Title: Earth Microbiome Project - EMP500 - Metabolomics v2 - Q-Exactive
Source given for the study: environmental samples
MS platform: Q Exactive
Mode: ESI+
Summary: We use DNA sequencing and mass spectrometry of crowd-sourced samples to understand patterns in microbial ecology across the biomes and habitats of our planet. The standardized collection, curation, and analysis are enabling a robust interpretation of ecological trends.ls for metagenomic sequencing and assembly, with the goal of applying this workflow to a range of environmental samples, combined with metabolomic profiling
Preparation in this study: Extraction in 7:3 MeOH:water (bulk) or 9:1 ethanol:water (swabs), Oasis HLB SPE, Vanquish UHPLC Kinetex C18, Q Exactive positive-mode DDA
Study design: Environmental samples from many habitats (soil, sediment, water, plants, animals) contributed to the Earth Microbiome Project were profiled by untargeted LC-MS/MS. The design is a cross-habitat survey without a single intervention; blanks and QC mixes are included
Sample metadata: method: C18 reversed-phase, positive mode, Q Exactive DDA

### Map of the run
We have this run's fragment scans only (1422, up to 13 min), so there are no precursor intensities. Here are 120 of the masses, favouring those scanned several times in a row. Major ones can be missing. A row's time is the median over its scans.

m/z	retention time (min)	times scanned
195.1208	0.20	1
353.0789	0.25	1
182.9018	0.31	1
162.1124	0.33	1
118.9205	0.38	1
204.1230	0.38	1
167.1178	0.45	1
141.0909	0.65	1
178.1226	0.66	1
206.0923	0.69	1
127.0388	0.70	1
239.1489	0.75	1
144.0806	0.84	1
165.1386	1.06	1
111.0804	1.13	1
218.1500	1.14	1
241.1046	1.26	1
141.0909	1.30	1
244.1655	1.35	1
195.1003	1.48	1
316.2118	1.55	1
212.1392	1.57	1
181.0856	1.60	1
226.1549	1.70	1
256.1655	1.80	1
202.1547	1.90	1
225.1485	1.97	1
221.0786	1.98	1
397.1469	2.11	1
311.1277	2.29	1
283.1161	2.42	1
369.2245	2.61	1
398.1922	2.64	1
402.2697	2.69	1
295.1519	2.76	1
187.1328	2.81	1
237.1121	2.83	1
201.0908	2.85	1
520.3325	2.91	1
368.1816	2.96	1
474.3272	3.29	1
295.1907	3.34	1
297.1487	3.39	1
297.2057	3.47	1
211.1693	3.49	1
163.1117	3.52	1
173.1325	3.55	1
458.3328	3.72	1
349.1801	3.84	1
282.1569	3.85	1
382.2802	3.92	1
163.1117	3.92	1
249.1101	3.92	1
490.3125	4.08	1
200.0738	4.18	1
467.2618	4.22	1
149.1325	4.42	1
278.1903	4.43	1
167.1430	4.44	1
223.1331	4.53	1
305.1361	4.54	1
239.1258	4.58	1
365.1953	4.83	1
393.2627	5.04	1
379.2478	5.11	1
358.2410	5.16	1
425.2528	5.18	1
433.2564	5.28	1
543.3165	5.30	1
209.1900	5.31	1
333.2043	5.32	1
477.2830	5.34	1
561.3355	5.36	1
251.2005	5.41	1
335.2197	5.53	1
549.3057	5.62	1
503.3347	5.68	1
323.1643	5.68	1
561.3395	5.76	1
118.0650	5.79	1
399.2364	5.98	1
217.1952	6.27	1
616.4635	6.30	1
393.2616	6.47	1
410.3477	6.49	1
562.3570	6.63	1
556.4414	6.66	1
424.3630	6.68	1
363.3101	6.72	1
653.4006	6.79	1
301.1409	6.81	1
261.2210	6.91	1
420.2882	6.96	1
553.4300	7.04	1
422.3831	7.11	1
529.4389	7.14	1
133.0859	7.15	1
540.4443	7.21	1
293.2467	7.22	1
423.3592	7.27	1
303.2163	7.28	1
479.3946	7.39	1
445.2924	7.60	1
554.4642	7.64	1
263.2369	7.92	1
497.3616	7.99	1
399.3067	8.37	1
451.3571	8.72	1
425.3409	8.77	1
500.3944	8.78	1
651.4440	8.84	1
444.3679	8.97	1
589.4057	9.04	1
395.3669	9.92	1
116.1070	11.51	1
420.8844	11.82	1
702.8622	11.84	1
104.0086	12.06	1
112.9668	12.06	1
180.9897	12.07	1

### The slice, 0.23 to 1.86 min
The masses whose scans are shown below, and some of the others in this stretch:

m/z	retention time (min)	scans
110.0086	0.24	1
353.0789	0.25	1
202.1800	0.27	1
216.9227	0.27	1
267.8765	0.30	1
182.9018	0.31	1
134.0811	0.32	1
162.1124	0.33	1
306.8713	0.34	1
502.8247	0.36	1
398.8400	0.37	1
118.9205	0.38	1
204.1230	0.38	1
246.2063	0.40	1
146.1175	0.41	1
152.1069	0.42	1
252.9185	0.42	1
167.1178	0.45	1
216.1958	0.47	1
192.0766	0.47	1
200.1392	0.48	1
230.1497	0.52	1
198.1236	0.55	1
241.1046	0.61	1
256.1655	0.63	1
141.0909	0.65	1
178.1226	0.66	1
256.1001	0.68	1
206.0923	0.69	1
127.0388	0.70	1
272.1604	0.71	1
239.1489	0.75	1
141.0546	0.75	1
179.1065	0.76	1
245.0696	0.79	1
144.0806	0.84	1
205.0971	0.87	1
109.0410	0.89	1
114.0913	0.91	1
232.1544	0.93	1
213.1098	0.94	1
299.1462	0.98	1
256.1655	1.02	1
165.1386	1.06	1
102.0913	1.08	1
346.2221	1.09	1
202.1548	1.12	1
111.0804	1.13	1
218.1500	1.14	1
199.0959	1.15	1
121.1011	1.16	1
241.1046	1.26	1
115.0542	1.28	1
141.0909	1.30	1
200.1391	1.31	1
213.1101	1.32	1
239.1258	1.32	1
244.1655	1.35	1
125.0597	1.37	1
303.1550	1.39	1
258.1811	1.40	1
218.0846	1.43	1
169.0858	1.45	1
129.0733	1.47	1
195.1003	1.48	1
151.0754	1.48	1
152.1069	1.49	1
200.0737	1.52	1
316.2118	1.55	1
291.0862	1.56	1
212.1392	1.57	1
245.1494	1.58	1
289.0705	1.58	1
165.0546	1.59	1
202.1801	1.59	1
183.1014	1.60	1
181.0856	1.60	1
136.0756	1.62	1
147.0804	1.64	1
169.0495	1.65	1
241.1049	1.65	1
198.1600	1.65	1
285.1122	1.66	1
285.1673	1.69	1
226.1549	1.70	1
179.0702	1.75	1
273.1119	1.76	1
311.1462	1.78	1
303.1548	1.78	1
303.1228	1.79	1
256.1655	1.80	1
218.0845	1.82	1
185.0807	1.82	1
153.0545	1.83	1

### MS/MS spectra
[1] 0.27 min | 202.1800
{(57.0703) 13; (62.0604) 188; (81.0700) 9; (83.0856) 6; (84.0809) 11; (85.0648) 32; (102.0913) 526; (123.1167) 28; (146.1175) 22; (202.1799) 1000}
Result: 4-Hydroxy-1-(2-hydroxyethyl)-2,2,6,6-tetramethylpiperidine, C11H23NO2, [M+H]+, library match (level 2). SMILES C1(C)(C)CC(O)CC(C)(C)N1CCO

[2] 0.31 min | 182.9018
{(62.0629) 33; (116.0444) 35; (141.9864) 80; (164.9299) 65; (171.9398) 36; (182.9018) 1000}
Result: Reads as inorganic or metal-containing ion.

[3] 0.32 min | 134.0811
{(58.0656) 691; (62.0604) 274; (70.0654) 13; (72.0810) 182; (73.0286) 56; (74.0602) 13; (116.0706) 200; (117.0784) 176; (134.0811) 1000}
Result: Peaks explained: 116.0706 C5H10NO2+, 73.0286 C3H5O2+, 72.0810 C4H10N+, 62.0604 C2H8NO+, 58.0656 C3H8N+. Ion formula C5H12NO3+; adduct and structure open.

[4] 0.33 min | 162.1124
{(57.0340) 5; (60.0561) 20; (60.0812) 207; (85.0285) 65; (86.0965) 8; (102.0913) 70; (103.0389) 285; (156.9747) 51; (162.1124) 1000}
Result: Ion formula C7H16NO3+; adduct and structure open.

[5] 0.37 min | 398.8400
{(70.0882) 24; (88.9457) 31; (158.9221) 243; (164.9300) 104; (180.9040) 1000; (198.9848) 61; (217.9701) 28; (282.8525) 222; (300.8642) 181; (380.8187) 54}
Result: Reads as inorganic or metal-containing ion.

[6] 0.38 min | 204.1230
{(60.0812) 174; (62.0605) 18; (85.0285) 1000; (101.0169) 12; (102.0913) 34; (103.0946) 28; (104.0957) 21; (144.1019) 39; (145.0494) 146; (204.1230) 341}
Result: Ion formula C9H18NO4+; adduct and structure open. Likely class: Carboxylic acids and derivatives.

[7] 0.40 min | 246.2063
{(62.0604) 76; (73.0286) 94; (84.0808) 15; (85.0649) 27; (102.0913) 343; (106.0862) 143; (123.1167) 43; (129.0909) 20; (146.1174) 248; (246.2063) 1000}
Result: Ion formula C13H28NO3+; adduct and structure open.

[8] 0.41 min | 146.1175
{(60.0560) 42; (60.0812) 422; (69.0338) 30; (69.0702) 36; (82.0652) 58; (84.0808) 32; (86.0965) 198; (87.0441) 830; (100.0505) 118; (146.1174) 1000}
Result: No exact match. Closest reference: Carnitine, C[N+](C)(C)CC(O)CC(=O)O ([M]+ 162.1125), shifted by -15.9949 (-O). That gives C7H16NO2+. The scaffold is a hypothesis.

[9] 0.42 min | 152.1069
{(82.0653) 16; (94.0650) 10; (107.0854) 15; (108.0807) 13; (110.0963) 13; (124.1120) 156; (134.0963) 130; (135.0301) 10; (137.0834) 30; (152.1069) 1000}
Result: Peaks explained: 134.0963 C9H12N+, 124.1120 C8H14N+, 110.0963 C7H12N+, 108.0807 C7H10N+, 107.0854 C8H11+, 82.0653 C5H8N+. Ion formula C9H14NO+; adduct and structure open.

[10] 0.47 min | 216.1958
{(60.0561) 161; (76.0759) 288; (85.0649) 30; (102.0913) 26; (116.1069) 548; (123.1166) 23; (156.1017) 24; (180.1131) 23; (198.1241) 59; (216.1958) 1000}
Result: C12H26NO2+; most likely C12H25NO2 as [M+H]+. No structure assigned.
Possible structures for C12H25NO2 [M+H]+ (probability): 1-(2-methoxyethyl)-2,2,6,6-tetramethylpiperidin-4-ol, COCCN1C(C)(C)CC(O)CC1(C)C, p=0.16; 1-(2-hydroxypropyl)-2,2,6,6-tetramethylpiperidin-4-ol, CC(O)CN1C(C)(C)CC(O)CC1(C)C, p=0.08; 1-(3-hydroxypropyl)-2,2,6,6-tetramethylpiperidin-4-ol, CC1(C)CC(O)CC(C)(C)N1CCCO (in silico), p=0.03; not listed, p=0.73

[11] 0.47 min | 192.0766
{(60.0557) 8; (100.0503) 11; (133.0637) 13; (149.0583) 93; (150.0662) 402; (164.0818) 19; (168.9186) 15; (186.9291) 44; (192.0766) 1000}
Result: Peaks explained: 164.0818 C8H10N3O+, 150.0662 C7H8N3O+. Ion formula C9H10N3O2+; adduct and structure open.

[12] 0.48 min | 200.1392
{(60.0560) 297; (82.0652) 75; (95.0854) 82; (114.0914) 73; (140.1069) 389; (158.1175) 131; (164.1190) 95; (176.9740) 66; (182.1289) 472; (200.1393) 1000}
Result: Fragments: 182.1289 C9H16N3O+, 158.1175 C8H16NO2+, 140.1069 C8H14NO+. Ion formula C9H18N3O2+; adduct and structure open.

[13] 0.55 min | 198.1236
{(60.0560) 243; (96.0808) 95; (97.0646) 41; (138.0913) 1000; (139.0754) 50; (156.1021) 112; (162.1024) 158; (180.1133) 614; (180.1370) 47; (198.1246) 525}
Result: Ion formula C9H16N3O2+; adduct and structure open.

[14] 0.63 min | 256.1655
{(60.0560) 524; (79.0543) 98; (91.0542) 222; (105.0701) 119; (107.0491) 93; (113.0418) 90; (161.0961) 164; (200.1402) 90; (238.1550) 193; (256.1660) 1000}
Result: Assigned product ions: 238.1550 C12H20N3O2+, 161.0961 C11H13O+, 107.0491 C7H7O+, 105.0701 C8H9+, 91.0542 C7H7+, 79.0543 C6H7+. Tentative composition C12H22N3O3+.

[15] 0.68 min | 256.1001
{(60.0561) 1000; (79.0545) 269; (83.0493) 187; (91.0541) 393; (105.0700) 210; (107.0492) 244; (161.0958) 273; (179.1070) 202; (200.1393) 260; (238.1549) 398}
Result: Low-mass fragments fit 107.0492 C7H7O+, 105.0700 C8H9+, 91.0541 C7H7+, 83.0493 C5H7O+, 79.0545 C6H7+. Often a marker: 91.0541 (benzyl or tropylium); isomers are possible.

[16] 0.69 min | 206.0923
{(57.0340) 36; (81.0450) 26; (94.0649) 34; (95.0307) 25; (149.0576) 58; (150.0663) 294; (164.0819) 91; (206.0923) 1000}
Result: C10H12N3O2+; most likely C10H11N3O2 as [M+H]+. No structure assigned.

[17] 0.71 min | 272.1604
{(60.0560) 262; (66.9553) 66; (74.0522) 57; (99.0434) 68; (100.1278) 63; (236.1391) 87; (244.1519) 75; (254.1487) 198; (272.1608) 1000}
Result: Ion formula C12H22N3O4+; adduct and structure open.

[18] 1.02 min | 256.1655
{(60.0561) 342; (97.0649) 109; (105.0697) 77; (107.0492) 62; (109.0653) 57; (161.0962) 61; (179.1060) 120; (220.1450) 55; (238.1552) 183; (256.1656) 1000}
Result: Fragment formulas: 238.1552 C12H20N3O2+, 179.1060 C11H15O2+, 105.0697 C8H9+, 97.0649 C6H9O+. Ion formula C12H22N3O3+; adduct and structure open.

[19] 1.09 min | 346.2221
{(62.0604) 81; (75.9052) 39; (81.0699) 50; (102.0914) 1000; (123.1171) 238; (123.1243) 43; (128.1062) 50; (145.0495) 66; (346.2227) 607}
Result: Fragment formulas: 123.1171 C9H15+, 102.0914 C5H12NO+, 62.0604 C2H8NO+. C17H32NO6+; most likely C17H31NO6 as [M+H]+. No structure assigned.
Possible structures for C17H31NO6 [M+H]+ (probability): CC1(C)CC(OC(=O)CCC(=O)OCCO)CC(C)(C)N1CCO (in silico), p=0.16; CC1(C)CC(OCCOC(=O)CCC(=O)O)CC(C)(C)N1CCO (in silico), p=0.05; not listed, p=0.79

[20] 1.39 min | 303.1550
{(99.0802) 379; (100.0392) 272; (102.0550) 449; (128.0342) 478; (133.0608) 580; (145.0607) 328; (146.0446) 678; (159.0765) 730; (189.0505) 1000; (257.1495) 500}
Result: C13H23N2O6+; most likely C13H22N2O6 as [M+H]+. No structure assigned. Likely class: Carboxylic acids and derivatives.
Possible structures for C13H22N2O6 [M+H]+ (probability): CCCCCC(=O)CC(NC(CC(N)=O)C(=O)O)C(=O)O (in silico), p=0.19; not listed, p=0.81

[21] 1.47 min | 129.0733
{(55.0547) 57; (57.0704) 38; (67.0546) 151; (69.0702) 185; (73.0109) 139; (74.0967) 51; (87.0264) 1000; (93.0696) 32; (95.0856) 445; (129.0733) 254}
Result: Assigned ions: 95.0856 C7H11+, 87.0264 C4H7S+. Ion formula C7H13S+; adduct and structure open.

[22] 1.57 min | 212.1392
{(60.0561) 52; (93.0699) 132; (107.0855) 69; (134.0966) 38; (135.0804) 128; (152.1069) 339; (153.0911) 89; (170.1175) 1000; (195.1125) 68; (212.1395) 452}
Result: Ion formula C10H18N3O2+; adduct and structure open.

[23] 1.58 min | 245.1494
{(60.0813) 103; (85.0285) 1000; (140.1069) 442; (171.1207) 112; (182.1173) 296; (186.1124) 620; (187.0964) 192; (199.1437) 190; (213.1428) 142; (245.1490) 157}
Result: C11H21N2O4+; most likely C11H20N2O4 as [M+H]+. No structure assigned. Likely class: Carboxylic acids and derivatives.

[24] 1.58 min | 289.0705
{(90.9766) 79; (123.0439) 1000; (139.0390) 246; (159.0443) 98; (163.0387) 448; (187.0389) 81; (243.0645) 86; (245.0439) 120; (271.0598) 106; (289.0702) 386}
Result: Fragment formulas: 245.0439 C13H9O5+, 163.0387 C9H7O3+, 139.0390 C7H7O3+, 123.0439 C7H7O2+. C15H13O6+; most likely C15H12O6 as [M+H]+. No structure assigned.
Possible structures (probability): O=C1Cc2c(O)cc(O)cc2OC1c1ccc(O)c(O)c1 as [M+H]+, p=0.10; Leucocyanidin, Oc1cc(O)c2c(c1)OC(c1ccc(O)c(O)c1)C(O)C2O as [M+H-H2O]+, p=0.06; not listed, p=0.84

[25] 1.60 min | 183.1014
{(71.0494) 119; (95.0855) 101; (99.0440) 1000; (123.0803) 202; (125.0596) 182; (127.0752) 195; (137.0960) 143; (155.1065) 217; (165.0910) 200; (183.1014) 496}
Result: Fragments: 155.1065 C9H15O2+, 99.0440 C5H7O2+. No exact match. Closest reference: 4-Hydroxy-6-methyl-2-pyrone, Cc1cc(O)cc(=O)o1 ([M+H]+ 127.0390), shifted by +56.0626 (+C4H8). Likely C10H14O3, observed as [M+H]+. The scaffold is a hypothesis.

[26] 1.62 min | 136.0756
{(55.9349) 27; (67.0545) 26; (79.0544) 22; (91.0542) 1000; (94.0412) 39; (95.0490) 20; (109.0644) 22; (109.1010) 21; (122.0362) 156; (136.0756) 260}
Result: Ion formula C8H10NO+; adduct and structure open.

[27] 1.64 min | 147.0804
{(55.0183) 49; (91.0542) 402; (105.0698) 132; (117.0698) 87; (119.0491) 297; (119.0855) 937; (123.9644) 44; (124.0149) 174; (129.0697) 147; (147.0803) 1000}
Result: Assigned ions: 129.0697 C10H9+, 119.0855 C9H11+, 119.0491 C8H7O+, 117.0698 C9H9+, 105.0698 C8H9+, 91.0542 C7H7+. Ion formula C10H11O+; adduct and structure open.

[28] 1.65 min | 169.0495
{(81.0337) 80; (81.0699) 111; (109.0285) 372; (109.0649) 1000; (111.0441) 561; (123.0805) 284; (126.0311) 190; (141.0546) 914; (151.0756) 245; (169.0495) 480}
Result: Fragment formulas: 141.0546 C7H9O3+, 111.0441 C6H7O2+, 109.0285 C6H5O2+, 81.0699 C6H9+, 81.0337 C5H5O+. Ion formula C8H9O4+; adduct and structure open.

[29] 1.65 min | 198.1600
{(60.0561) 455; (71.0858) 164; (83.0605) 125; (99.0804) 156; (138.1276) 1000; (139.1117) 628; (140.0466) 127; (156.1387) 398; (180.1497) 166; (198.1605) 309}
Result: Peaks explained: 180.1497 C10H18N3+, 156.1387 C9H18NO+, 139.1117 C9H15O+, 138.1276 C9H16N+. Ion formula C10H20N3O+; adduct and structure open.

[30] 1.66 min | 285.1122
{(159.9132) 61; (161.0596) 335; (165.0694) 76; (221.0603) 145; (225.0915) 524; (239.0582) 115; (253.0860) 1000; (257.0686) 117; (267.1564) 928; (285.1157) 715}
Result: Fragment formulas: 253.0860 C16H13O3+, 225.0915 C15H13O2+, 221.0603 C15H9O2+, 161.0596 C10H9O2+. Ion formula C17H17O4+; adduct and structure open.

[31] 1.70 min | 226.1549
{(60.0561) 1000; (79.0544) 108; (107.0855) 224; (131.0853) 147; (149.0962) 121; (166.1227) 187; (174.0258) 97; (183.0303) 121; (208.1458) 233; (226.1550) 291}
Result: Assigned product ions: 166.1227 C10H16NO+, 149.0962 C10H13O+, 131.0853 C10H11+, 107.0855 C8H11+, 79.0544 C6H7+. C11H20N3O2+; most likely C11H19N3O2 as [M+H]+. No structure assigned.

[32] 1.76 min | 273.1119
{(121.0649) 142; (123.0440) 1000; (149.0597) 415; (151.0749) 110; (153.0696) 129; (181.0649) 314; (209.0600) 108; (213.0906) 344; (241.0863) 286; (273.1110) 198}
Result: C16H17O4+; most likely C16H16O4 as [M+H]+. No structure assigned. Likely class: Stilbenes.

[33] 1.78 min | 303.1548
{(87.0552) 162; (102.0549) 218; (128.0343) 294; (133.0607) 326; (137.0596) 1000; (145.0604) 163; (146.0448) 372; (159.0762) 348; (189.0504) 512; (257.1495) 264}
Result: Fragment formulas: 189.0504 C6H9N2O5+, 146.0448 C5H8NO4+, 137.0596 C8H9O2+. Ion formula C13H23N2O6+; adduct and structure open. Likely class: Carboxylic acids and derivatives.

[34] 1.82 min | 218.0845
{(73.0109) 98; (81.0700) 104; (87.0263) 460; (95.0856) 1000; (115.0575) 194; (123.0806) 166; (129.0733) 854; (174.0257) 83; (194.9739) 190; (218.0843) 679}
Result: Ion formula C9H16NO3S+; adduct and structure open.

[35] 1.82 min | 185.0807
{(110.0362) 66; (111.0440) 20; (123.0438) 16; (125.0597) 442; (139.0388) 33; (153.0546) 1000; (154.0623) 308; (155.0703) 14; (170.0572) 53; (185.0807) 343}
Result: Assigned product ions: 153.0546 C8H9O3+, 139.0388 C7H7O3+, 125.0597 C7H9O2+. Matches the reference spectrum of 3,4,5-Trimethoxyphenol. Formula C9H12O4, ion [M+H]+, structure COc1cc(O)cc(OC)c1OC. Compound class: Benzenoids > Phenols.

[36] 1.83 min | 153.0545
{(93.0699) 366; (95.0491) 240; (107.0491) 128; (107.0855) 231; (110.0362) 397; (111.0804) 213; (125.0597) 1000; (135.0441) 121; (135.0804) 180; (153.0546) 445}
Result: Ion formula C8H9O3+; adduct and structure open. May be an in-source fragment.

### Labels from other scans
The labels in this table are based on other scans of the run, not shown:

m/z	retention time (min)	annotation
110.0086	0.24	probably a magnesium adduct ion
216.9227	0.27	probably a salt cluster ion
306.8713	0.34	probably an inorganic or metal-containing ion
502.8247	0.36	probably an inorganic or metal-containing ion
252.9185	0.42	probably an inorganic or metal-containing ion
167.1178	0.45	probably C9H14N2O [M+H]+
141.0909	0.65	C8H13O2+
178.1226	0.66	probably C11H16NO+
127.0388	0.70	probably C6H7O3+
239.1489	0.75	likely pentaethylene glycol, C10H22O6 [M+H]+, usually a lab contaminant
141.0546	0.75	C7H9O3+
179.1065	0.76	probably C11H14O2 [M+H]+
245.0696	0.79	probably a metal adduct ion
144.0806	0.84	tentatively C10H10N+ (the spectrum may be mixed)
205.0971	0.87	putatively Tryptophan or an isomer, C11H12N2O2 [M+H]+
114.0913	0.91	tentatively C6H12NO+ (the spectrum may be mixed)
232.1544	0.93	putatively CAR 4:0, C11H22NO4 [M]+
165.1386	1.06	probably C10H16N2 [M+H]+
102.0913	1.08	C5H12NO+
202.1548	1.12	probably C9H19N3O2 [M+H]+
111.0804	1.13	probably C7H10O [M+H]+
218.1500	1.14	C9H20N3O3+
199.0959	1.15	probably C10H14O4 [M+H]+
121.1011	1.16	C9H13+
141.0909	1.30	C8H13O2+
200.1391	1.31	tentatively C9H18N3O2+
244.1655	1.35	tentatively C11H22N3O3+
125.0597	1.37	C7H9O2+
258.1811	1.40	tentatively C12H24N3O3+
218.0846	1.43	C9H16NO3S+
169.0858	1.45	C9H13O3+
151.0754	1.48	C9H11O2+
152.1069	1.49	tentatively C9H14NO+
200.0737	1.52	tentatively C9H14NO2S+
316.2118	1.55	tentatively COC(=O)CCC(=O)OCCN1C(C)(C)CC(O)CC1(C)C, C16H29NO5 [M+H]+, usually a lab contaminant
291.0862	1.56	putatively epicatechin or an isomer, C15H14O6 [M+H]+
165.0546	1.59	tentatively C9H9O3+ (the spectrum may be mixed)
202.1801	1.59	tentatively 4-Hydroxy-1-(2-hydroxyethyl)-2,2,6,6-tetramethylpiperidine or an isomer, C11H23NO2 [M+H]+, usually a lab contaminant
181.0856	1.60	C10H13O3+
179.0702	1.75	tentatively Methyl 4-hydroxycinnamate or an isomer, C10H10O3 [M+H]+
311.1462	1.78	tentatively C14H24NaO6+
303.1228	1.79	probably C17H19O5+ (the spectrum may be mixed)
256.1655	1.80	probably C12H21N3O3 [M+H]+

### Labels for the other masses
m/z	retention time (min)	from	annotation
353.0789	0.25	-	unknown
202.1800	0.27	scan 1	putatively 4-Hydroxy-1-(2-hydroxyethyl)-2,2,6,6-tetramethylpiperidine, C11H23NO2 [M+H]+, usually a lab contaminant
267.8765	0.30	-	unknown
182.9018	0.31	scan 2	probably an inorganic or metal-containing ion
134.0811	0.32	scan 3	C5H12NO3+
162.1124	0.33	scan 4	C7H16NO3+
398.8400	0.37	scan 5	probably an inorganic or metal-containing ion
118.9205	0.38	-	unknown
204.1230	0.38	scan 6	C9H18NO4+
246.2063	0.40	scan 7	C13H28NO3+
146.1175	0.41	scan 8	C7H16NO2+
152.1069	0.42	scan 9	C9H14NO+
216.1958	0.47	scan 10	probably C12H25NO2 [M+H]+
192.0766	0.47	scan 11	C9H10N3O2+
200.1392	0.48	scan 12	C9H18N3O2+
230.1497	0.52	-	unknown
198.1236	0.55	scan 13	C9H16N3O2+
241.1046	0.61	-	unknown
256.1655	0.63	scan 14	tentatively C12H22N3O3+
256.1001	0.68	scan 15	unknown
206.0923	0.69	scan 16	probably C10H11N3O2 [M+H]+
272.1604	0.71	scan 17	probably C12H22N3O4+
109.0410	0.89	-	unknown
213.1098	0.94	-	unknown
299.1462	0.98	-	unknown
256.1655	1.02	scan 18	C12H22N3O3+
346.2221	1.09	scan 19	probably C17H31NO6 [M+H]+
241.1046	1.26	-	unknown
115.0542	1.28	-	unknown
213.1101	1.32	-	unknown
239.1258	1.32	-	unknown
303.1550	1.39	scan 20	probably C13H22N2O6 [M+H]+
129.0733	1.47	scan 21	C7H13S+
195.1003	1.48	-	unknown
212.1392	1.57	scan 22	C10H18N3O2+
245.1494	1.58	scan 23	probably C11H20N2O4 [M+H]+
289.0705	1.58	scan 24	probably C15H12O6 [M+H]+
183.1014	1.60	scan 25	probably C10H14O3 [M+H]+
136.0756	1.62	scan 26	C8H10NO+
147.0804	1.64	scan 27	C10H11O+
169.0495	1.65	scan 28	C8H9O4+
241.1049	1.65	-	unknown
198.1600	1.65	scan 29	C10H20N3O+
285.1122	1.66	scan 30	C17H17O4+
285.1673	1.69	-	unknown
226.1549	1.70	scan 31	probably C11H19N3O2 [M+H]+
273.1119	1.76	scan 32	probably C16H16O4 [M+H]+
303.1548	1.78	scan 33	C13H23N2O6+
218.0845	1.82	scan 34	C9H16NO3S+
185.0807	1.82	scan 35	putatively 3,4,5-Trimethoxyphenol, C9H12O4 [M+H]+
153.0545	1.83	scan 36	C8H9O3+